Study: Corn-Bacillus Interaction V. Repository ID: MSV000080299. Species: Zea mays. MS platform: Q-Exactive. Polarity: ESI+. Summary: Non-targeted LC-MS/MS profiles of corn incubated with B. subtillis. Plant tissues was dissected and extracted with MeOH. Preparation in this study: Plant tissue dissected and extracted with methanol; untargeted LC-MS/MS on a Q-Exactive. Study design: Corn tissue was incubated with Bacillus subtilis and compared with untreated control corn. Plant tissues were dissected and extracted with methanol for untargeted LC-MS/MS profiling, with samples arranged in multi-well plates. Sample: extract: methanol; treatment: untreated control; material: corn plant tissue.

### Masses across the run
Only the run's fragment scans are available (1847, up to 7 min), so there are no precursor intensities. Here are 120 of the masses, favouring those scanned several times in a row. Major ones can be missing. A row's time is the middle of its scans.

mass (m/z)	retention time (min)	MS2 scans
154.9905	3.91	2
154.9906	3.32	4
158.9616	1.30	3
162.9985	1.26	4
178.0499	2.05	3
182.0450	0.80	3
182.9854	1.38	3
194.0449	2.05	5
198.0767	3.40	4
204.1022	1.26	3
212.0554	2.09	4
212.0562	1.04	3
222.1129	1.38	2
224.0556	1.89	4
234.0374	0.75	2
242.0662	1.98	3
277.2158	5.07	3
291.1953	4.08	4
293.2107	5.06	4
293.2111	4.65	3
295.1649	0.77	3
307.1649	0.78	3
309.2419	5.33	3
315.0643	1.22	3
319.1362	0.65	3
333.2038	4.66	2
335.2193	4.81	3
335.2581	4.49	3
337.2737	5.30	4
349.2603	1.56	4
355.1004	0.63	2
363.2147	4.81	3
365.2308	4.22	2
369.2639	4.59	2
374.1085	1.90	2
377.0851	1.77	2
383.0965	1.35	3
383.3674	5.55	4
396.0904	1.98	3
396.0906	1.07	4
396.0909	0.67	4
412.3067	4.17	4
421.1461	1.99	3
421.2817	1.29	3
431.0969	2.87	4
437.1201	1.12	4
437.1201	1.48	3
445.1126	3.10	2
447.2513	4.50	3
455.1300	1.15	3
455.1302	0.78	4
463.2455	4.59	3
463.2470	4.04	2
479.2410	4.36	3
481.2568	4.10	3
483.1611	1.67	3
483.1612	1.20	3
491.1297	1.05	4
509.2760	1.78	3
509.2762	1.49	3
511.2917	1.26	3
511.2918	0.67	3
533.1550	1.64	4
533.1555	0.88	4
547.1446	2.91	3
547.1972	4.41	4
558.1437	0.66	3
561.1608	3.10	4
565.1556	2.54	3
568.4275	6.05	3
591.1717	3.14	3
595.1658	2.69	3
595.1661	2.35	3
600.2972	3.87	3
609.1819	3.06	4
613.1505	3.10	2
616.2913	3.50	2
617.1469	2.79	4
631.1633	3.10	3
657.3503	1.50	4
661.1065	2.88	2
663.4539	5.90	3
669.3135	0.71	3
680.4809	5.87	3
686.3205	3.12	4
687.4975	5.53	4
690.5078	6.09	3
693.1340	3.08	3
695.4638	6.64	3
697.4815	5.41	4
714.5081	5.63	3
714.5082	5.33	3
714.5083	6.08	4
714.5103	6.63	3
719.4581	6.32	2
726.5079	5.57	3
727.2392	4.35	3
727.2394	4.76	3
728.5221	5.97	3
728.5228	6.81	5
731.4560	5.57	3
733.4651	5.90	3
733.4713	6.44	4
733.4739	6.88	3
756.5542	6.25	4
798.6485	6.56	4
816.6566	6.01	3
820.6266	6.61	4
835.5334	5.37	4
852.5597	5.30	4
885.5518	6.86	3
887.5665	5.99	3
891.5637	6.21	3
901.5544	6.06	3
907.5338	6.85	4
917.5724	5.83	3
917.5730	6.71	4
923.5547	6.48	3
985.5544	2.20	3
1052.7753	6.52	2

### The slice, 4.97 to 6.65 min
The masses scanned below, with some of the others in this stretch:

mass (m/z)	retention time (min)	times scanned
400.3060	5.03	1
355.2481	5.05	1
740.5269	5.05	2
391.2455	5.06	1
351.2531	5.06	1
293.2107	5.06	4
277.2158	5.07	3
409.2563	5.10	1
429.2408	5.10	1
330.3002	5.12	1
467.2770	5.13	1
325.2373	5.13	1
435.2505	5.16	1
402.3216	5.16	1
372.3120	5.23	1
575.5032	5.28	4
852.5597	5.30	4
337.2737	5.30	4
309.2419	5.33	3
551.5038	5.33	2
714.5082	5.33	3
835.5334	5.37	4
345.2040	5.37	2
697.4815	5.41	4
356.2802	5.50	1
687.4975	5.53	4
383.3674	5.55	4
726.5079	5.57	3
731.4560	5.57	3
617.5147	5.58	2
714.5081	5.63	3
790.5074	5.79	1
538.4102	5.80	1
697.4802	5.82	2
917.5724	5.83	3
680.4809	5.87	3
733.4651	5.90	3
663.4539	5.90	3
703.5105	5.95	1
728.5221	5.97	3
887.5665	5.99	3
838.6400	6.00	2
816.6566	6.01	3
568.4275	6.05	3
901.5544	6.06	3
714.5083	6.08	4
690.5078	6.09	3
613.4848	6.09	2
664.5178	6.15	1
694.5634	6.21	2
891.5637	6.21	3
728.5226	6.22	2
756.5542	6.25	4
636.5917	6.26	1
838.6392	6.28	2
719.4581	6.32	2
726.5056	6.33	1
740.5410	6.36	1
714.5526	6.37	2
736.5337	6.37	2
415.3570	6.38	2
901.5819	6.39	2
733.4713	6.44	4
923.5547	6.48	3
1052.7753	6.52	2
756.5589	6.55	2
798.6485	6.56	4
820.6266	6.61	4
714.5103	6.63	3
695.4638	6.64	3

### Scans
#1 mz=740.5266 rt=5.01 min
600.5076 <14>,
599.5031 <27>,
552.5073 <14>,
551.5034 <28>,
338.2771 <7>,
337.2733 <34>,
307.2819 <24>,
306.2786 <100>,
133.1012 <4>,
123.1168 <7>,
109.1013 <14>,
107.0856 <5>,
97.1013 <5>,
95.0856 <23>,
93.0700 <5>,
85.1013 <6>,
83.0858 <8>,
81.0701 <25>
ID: Ion C41H75NO8P+, likely [M+H]+ of C41H74NO8P; structure open. This scan alone may not settle the call.
Peak assignments: 81.0701: C6H9+; 83.0858: C6H11+; 85.1013: C6H13+; 93.0700: C7H9+; 95.0856: C7H11+; 97.1013: C7H13+; 107.0856: C8H11+; 109.1013: C8H13+; 123.1168: C9H15+; 133.1012: C10H13+; 306.2786: C20H36NO+; 337.2733: C21H37O3+; 551.5034: C35H67O4+ loss of C6H8NO4P; 599.5031: C39H67O4+ loss of C2H8NO4P

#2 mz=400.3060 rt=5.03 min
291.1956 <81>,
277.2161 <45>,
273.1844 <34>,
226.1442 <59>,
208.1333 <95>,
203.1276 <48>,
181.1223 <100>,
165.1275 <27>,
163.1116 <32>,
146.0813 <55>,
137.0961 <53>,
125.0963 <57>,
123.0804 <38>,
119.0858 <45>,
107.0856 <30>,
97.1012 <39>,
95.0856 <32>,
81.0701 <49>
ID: Ion formula probably C22H42NO5+.
Peak assignments: 81.0701: C6H9+; 95.0856: C7H11+; 97.1012: C7H13+; 107.0856: C8H11+; 119.0858: C9H11+; 123.0804: C8H11O+; 125.0963: C8H13O+; 137.0961: C9H13O+; 163.1116: C11H15O+; 165.1275: C11H17O+; 181.1223: C11H17O2+; 203.1276: C10H19O4+ loss of C12H23NO; 208.1333: C12H18NO2+; 226.1442: C12H20NO3+ loss of C10H22O2

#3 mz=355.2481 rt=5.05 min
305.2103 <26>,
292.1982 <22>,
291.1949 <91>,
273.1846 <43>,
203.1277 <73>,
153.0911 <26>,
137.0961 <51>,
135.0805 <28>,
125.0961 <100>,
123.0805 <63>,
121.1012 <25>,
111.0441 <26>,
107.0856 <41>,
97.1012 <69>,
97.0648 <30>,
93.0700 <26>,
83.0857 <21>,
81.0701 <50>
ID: Ion C20H35O5+, likely [M+H]+ of C20H34O5; structure open.
Peak assignments: 81.0701: C6H9+; 83.0857: C6H11+; 93.0700: C7H9+; 97.0648: C6H9O+; 97.1012: C7H13+; 107.0856: C8H11+; 111.0441: C6H7O2+; 121.1012: C9H13+; 123.0805: C8H11O+; 125.0961: C8H13O+; 135.0805: C9H11O+; 137.0961: C9H13O+; 153.0911: C9H13O2+; 203.1277: C10H19O4+ loss of C10H16O; 273.1846: C18H25O2+; 291.1949: C18H27O3+; 305.2103: C19H29O3+

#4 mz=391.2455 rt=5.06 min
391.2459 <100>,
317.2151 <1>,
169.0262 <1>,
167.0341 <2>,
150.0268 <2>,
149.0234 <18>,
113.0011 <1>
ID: Ion formula probably C21H36NaO5+.
Peak assignments: 149.0234: C8H5O3+; 167.0341: C8H7O4+; 391.2459: C21H36NaO5+ (precursor)

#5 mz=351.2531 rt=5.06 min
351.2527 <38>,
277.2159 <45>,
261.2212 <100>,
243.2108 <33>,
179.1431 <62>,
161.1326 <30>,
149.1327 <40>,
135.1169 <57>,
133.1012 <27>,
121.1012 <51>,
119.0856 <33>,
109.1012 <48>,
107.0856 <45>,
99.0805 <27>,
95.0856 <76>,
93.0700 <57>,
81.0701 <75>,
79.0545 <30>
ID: Tentatively the lipid FA 18:3 ester of lactic acid (C21H34O4, [M+H]+).
Peak assignments: 79.0545: C6H7+; 81.0701: C6H9+; 93.0700: C7H9+; 95.0856: C7H11+; 99.0805: C6H11O+; 107.0856: C8H11+; 109.1012: C8H13+; 119.0856: C9H11+; 121.1012: C9H13+; 133.1012: C10H13+; 135.1169: C10H15+; 149.1327: C11H17+; 161.1326: C12H17+ loss of C9H18O4; 179.1431: C12H19O+ loss of C9H16O3; 243.2108: C18H27+ loss of C3H8O4; 261.2212: C18H29O+ loss of C3H6O3; 277.2159: C18H29O2+ loss of C3H6O2; 351.2527: C21H35O4+ (precursor)

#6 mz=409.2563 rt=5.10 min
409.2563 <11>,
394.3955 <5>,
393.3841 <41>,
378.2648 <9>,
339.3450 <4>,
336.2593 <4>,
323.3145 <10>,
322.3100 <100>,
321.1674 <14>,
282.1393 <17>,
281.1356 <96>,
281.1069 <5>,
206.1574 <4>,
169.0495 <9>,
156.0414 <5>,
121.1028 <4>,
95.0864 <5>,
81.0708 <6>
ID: Ion formula probably C21H38NaO6+. This scan alone may not settle the call. Some main peaks are unassigned, so the spectrum may be mixed.

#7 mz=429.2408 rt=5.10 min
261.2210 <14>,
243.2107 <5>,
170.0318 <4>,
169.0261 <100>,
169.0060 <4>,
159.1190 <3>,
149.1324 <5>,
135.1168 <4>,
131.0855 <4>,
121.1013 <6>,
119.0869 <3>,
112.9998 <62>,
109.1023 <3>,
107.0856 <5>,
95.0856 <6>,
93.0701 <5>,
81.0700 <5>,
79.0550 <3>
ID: Fragments with one fitting formula: 121.1013 C9H13+, 107.0856 C8H11+, 95.0856 C7H11+, 93.0701 C7H9+, 81.0700 C6H9+.

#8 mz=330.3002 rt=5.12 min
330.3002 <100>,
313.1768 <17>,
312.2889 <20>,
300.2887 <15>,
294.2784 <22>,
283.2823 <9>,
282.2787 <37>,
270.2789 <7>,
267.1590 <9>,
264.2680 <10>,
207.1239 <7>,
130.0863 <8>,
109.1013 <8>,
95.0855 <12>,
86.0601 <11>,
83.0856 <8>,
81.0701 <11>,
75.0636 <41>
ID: Ion formula C19H40NO3+; adduct and structure open.
Peak assignments: 81.0701: C6H9+; 83.0856: C6H11+; 86.0601: C4H8NO+; 95.0855: C7H11+; 109.1013: C8H13+; 130.0863: C6H12NO2+; 264.2680: C18H34N+; 270.2789: C17H36NO+ loss of C2H4O2; 282.2787: C18H36NO+ loss of CH4O2; 294.2784: C19H36NO+ loss of 2 H2O; 300.2887: C18H38NO2+ loss of CH2O; 312.2889: C19H38NO2+ loss of H2O; 330.3002: C19H40NO3+ (precursor)

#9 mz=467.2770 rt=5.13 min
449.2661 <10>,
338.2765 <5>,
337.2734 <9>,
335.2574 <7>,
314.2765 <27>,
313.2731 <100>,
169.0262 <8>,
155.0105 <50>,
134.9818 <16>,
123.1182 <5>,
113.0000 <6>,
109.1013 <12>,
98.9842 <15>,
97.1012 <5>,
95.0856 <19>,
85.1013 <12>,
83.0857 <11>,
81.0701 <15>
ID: Ion formula probably C22H44O8P+. Likely class: Glycerophospholipids.
Peak assignments: 81.0701: C6H9+; 83.0857: C6H11+; 85.1013: C6H13+; 95.0856: C7H11+; 97.1012: C7H13+; 98.9842: H4O4P+; 109.1013: C8H13+; 113.0000: CH6O4P+; 155.0105: C3H8O5P+; 169.0262: C4H10O5P+; 313.2731: C19H37O3+ loss of C3H7O5P; 335.2574: C21H35O3+; 337.2734: C21H37O3+; 449.2661: C22H42O7P+ loss of H2O

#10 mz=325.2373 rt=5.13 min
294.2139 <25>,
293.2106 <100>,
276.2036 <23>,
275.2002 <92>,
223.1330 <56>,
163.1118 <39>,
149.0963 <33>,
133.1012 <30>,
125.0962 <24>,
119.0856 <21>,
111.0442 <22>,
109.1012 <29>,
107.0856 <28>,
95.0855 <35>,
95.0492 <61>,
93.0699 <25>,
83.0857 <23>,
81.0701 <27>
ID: Tentatively the lipid FA 18:3;O2 methyl ester (C19H32O4, [M+H]+).
Peak assignments: 81.0701: C6H9+; 83.0857: C6H11+; 93.0699: C7H9+; 95.0492: C6H7O+; 95.0855: C7H11+; 107.0856: C8H11+; 109.1012: C8H13+; 111.0442: C6H7O2+; 119.0856: C9H11+; 125.0962: C8H13O+; 133.1012: C10H13+ loss of C9H20O4; 149.0963: C10H13O+ loss of C9H20O3; 163.1118: C11H15O+ loss of C8H18O3; 223.1330: C13H19O3+ loss of C6H14O; 275.2002: C18H27O2+; 293.2106: C18H29O3+ loss of CH4O

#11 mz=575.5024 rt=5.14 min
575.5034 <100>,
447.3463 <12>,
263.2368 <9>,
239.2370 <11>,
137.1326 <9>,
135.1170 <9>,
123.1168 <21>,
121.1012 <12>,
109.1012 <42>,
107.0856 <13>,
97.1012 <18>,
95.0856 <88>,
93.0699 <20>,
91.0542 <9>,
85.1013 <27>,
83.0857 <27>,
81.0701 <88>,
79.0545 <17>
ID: Ion formula probably C37H67O4+.
Peak assignments: 79.0545: C6H7+; 81.0701: C6H9+; 83.0857: C6H11+; 85.1013: C6H13+; 91.0542: C7H7+; 93.0699: C7H9+; 95.0856: C7H11+; 97.1012: C7H13+; 107.0856: C8H11+; 109.1012: C8H13+; 121.1012: C9H13+; 123.1168: C9H15+; 135.1170: C10H15+; 137.1326: C10H17+; 239.2370: C16H31O+; 263.2368: C18H31O+; 447.3463: C28H47O4+ loss of C9H20; 575.5034: C37H67O4+ (precursor)

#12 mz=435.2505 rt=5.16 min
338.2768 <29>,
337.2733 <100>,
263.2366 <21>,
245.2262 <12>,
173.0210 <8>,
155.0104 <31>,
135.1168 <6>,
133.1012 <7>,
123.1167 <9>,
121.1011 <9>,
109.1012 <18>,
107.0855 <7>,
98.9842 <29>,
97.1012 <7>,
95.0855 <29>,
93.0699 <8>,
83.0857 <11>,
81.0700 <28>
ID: Tentatively the lipid LPA 18:2 (C21H39O7P, [M+H]+).
Peak assignments: 81.0700: C6H9+; 83.0857: C6H11+; 93.0699: C7H9+; 95.0855: C7H11+; 97.1012: C7H13+; 98.9842: H4O4P+; 107.0855: C8H11+; 109.1012: C8H13+; 121.1011: C9H13+; 123.1167: C9H15+; 133.1012: C10H13+; 135.1168: C10H15+; 155.0104: C3H8O5P+; 173.0210: C3H10O6P+; 245.2262: C18H29+; 263.2366: C18H31O+ loss of C3H9O6P; 337.2733: C21H37O3+ loss of H3PO4

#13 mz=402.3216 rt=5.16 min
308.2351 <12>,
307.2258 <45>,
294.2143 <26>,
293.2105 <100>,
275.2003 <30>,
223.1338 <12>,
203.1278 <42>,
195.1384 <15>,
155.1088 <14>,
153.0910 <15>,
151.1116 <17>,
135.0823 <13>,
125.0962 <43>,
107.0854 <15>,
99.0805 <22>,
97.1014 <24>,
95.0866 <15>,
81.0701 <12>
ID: Ion formula probably C22H44NO5+.
Peak assignments: 81.0701: C6H9+; 95.0866: C7H11+; 97.1014: C7H13+; 99.0805: C6H11O+; 107.0854: C8H11+; 125.0962: C8H13O+; 151.1116: C10H15O+; 153.0910: C9H13O2+; 195.1384: C12H19O2+; 203.1278: C10H19O4+ loss of C12H25NO; 307.2258: C19H31O3+; 308.2351: C19H32O3+•

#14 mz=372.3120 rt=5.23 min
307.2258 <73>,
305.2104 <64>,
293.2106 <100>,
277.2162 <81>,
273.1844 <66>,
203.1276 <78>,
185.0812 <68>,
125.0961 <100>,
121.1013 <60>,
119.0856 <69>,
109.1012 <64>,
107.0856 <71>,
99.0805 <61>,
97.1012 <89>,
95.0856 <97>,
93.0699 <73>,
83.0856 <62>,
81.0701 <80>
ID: Ion formula probably C21H42NO4+.
Peak assignments: 81.0701: C6H9+; 83.0856: C6H11+; 93.0699: C7H9+; 95.0856: C7H11+; 97.1012: C7H13+; 99.0805: C6H11O+; 107.0856: C8H11+; 109.1012: C8H13+; 119.0856: C9H11+; 121.1013: C9H13+; 125.0961: C8H13O+; 185.0812: C9H13O4+; 203.1276: C10H19O4+ loss of C11H23N; 277.2162: C18H29O2+

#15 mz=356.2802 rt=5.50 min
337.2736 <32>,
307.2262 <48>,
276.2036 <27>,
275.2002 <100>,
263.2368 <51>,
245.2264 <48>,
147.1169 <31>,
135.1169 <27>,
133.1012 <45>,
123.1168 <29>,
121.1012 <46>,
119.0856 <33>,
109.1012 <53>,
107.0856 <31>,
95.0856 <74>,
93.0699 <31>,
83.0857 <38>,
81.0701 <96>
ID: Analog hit: FA 18:2 amide of glycine | [M+H]+ | delta +18.0106 | +H2O. (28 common, 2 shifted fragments) That gives C20H38NO4+. Treat the relationship as a lead only.
Peak assignments: 81.0701: C6H9+; 83.0857: C6H11+; 93.0699: C7H9+; 95.0856: C7H11+; 107.0856: C8H11+; 109.1012: C8H13+; 119.0856: C9H11+; 121.1012: C9H13+; 123.1168: C9H15+; 133.1012: C10H13+; 135.1169: C10H15+; 147.1169: C11H15+; 245.2264: C18H29+; 263.2368: C18H31O+ loss of C2H7NO3

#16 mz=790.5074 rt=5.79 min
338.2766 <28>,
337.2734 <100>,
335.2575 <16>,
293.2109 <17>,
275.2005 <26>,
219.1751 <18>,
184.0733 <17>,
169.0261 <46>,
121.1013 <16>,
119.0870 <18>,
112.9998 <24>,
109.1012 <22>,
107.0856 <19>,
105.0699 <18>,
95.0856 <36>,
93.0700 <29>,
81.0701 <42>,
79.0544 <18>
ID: Fragments with one fitting formula: 121.1013 C9H13+, 109.1012 C8H13+, 107.0856 C8H11+, 105.0699 C8H9+, 95.0856 C7H11+, 93.0700 C7H9+, 81.0701 C6H9+, 79.0544 C6H7+.

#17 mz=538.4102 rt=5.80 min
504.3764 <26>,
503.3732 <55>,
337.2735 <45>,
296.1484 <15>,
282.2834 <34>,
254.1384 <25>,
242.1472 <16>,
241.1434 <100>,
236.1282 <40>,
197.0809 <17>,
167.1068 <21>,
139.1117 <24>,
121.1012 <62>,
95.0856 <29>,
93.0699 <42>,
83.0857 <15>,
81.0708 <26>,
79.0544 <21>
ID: Ion formula C31H56NO6+; adduct and structure open.
Peak assignments: 79.0544: C6H7+; 81.0708: C6H9+; 83.0857: C6H11+; 93.0699: C7H9+; 95.0856: C7H11+; 121.1012: C9H13+; 139.1117: C9H15O+; 167.1068: C10H15O2+; 197.0809: C10H13O4+; 236.1282: C13H18NO3+; 241.1434: C13H21O4+; 254.1384: C13H20NO4+; 296.1484: C15H22NO5+; 337.2735: C21H37O3+; 503.3732: C31H51O5+ loss of H2O + NH3

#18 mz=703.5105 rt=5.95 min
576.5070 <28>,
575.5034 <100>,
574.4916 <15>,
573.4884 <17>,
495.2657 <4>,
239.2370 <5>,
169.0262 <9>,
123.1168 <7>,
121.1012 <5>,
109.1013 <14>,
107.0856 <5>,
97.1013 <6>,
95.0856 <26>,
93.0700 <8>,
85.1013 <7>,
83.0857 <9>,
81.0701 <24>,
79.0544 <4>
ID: Ion formula C38H73NO8P+; adduct and structure open. What was isolated is the M+1 isotope of that ion.

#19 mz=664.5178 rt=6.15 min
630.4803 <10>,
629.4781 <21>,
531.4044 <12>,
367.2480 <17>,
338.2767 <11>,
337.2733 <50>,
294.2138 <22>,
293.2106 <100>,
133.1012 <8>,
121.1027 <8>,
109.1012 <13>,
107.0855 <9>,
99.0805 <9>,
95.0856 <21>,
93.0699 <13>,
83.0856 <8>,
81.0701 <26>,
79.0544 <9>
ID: Formula only (level 4): C39H66O7, [M+NH4]+.
Peak assignments: 79.0544: C6H7+; 81.0701: C6H9+; 83.0856: C6H11+; 93.0699: C7H9+; 95.0856: C7H11+; 99.0805: C6H11O+; 107.0855: C8H11+; 109.1012: C8H13+; 133.1012: C10H13+; 293.2106: C18H29O3+; 337.2733: C21H37O3+; 367.2480: C21H35O5+; 531.4044: C33H55O5+ loss of C6H15NO2; 629.4781: C39H65O6+ loss of H2O + NH3

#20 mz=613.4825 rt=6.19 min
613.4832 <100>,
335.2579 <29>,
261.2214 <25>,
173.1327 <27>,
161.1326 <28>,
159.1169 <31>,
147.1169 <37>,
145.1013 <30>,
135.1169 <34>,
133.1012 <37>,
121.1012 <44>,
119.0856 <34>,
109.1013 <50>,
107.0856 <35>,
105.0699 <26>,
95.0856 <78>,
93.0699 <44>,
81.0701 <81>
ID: Ion formula C39H65O5+; adduct and structure open.
Peak assignments: 81.0701: C6H9+; 93.0699: C7H9+; 95.0856: C7H11+; 105.0699: C8H9+; 107.0856: C8H11+; 109.1013: C8H13+; 119.0856: C9H11+; 121.1012: C9H13+; 133.1012: C10H13+; 135.1169: C10H15+; 145.1013: C11H13+; 147.1169: C11H15+; 159.1169: C12H15+; 161.1326: C12H17+; 173.1327: C13H17+; 261.2214: C18H29O+; 335.2579: C21H35O3+; 613.4832: C39H65O5+ (precursor)

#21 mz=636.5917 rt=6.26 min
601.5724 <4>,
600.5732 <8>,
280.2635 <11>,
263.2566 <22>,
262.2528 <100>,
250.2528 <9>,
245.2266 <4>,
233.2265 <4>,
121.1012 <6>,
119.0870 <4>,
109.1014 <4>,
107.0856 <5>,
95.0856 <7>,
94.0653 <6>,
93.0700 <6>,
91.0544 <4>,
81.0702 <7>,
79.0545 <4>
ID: Ion formula C40H78NO4+; adduct and structure open.
Peak assignments: 81.0702: C6H9+; 93.0700: C7H9+; 94.0653: C6H8N+; 95.0856: C7H11+; 107.0856: C8H11+; 121.1012: C9H13+; 233.2265: C17H29+; 250.2528: C17H32N+; 262.2528: C18H32N+; 280.2635: C18H34NO+; 600.5732: C40H74NO2+ loss of 2 H2O

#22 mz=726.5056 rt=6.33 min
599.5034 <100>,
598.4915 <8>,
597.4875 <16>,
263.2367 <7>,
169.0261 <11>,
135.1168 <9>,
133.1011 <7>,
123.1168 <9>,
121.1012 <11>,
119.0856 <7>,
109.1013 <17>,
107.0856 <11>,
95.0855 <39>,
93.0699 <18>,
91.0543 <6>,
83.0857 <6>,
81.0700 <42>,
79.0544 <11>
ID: Ion formula C38H74NNaO8P+; adduct and structure open. This ion alone may not settle the call.
Peak assignments: 79.0544: C6H7+; 81.0700: C6H9+; 83.0857: C6H11+; 91.0543: C7H7+; 93.0699: C7H9+; 95.0855: C7H11+; 107.0856: C8H11+; 109.1013: C8H13+; 119.0856: C9H11+; 121.1012: C9H13+; 123.1168: C9H15+; 133.1011: C10H13+; 135.1168: C10H15+; 263.2367: C18H31O+; 599.5034: C37H68NaO4+ loss of CH6NO4P

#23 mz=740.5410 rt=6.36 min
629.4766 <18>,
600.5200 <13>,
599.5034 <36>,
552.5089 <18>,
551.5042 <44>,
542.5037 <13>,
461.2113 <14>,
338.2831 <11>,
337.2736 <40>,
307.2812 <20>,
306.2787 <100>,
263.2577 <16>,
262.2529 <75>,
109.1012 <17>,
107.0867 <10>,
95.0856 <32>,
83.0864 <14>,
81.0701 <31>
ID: Precursor ion composition C38H79NO10P+; no structure assigned.
Peak assignments: 81.0701: C6H9+; 83.0864: C6H11+; 95.0856: C7H11+; 109.1012: C8H13+; 262.2529: C18H32N+; 306.2787: C20H36NO+; 337.2736: C21H37O3+; 542.5037: C37H66O2+•; 551.5042: C35H67O4+; 600.5200: C35H70NO6+ loss of C3H9O4P; 629.4766: C32H70O9P+ loss of C6H9NO

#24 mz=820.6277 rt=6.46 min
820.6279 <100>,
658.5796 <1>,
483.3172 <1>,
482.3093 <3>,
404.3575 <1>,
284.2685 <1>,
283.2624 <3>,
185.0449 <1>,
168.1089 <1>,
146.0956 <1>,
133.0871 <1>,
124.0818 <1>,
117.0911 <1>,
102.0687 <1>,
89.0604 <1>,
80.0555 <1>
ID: Likely the lipid HexCer 40:2;O3 (C46H87NO9, [M+Na]+). This ion alone may not settle the call.
Peak assignments: 117.0911: C6H13O2+; 146.0956: C10H12N+; 185.0449: C8H9O5+; 283.2624: C18H35O2+; 658.5796: C42H76NO4+; 820.6279: C46H87NNaO9+ (precursor)

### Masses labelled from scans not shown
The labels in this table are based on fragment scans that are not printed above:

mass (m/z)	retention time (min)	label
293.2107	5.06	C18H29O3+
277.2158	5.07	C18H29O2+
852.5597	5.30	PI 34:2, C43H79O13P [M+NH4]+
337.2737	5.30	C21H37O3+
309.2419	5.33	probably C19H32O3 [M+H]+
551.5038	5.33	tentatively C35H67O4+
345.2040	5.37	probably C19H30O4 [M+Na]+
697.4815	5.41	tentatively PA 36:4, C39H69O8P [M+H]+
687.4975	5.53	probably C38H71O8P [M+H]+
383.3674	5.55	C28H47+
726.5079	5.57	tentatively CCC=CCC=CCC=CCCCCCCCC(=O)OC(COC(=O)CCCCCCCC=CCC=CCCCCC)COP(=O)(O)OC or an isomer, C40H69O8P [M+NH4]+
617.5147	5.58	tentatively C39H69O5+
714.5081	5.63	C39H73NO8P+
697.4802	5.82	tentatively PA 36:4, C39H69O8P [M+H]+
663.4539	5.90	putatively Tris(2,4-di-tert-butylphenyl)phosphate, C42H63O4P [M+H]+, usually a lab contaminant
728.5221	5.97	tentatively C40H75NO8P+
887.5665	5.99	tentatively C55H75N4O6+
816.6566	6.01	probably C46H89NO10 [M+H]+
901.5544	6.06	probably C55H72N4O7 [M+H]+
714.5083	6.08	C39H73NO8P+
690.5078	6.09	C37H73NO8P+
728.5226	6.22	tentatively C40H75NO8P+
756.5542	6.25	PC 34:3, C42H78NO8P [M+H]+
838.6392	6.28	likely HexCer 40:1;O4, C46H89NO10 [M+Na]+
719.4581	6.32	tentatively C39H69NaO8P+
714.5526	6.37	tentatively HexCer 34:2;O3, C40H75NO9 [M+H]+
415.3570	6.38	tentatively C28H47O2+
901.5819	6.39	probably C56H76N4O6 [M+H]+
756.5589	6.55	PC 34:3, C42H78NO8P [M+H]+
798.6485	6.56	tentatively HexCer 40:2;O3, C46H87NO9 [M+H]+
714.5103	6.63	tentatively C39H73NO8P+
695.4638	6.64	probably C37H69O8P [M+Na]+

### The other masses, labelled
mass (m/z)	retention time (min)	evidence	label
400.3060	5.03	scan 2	tentatively C22H42NO5+
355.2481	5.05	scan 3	probably C20H34O5 [M+H]+
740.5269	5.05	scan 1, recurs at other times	probably C41H74NO8P [M+H]+ (perhaps background, or a peak's tail)
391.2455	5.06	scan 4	tentatively C21H36NaO5+
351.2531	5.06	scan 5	tentatively FA 18:3 ester of lactic acid, C21H34O4 [M+H]+
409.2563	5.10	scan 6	tentatively C21H38NaO6+ (the spectrum may be mixed)
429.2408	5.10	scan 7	not assigned
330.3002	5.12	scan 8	C19H40NO3+
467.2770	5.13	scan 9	tentatively C22H44O8P+
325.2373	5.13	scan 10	tentatively FA 18:3;O2 methyl ester, C19H32O4 [M+H]+
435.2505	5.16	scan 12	tentatively LPA 18:2, C21H39O7P [M+H]+
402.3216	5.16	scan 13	tentatively C22H44NO5+
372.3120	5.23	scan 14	tentatively C21H42NO4+
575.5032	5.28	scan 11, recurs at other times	tentatively C37H67O4+ (perhaps background, or a peak's tail)
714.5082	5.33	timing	probably [M+NH4]+ of the molecule that gives 697.4815 (tentatively PA 36:4)
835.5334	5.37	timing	probably [M+H]+ of the molecule that gives 852.5597 (PI 34:2)
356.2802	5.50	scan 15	C20H38NO4+
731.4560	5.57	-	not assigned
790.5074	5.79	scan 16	not assigned
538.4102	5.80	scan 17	C31H56NO6+
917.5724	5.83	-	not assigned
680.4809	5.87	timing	probably [M+NH4]+ of the molecule that gives 663.4539 (putatively Tris(2,4-di-tert-butylphenyl)phosphate), usually a lab contaminant
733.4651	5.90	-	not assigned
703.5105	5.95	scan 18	perhaps an isotope peak of C38H73NO8P+
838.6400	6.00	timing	probably [M+Na]+ of the molecule that gives 816.6566 (C46H89NO10)
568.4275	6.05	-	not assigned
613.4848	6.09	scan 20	C39H65O5+
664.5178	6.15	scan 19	probably C39H66O7 [M+NH4]+
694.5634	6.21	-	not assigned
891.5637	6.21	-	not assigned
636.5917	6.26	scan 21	C40H78NO4+
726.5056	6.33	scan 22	probably C38H74NNaO8P+
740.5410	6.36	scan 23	C38H79NO10P+
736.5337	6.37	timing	probably [M+Na]+ of the molecule that gives 714.5526 (tentatively HexCer 34:2;O3)
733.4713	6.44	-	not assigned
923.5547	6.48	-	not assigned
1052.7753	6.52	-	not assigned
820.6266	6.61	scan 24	likely HexCer 40:2;O3, C46H87NO9 [M+Na]+

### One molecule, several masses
- At 5.30 min, 2 masses probably come from one molecule, PI 34:2 (C43H79O13P): 852.5597 [M+NH4]+ and 835.5334 [M+H]+.
- At 5.41 min, 2 masses probably come from one molecule, tentatively PA 36:4 (C39H69O8P): 697.4815 [M+H]+ and 714.5082 [M+NH4]+.
- At 5.90 min, 2 masses probably come from one molecule, putatively Tris(2,4-di-tert-butylphenyl)phosphate (C42H63O4P), usually a lab contaminant: 663.4539 [M+H]+ and 680.4809 [M+NH4]+.
- At 6.01 min, 2 masses probably come from one molecule, C46H89NO10: 816.6566 [M+H]+ and 838.6400 [M+Na]+.
- At 6.37 min, 2 masses probably come from one molecule, tentatively HexCer 34:2;O3 (C40H75NO9): 714.5526 [M+H]+ and 736.5337 [M+Na]+.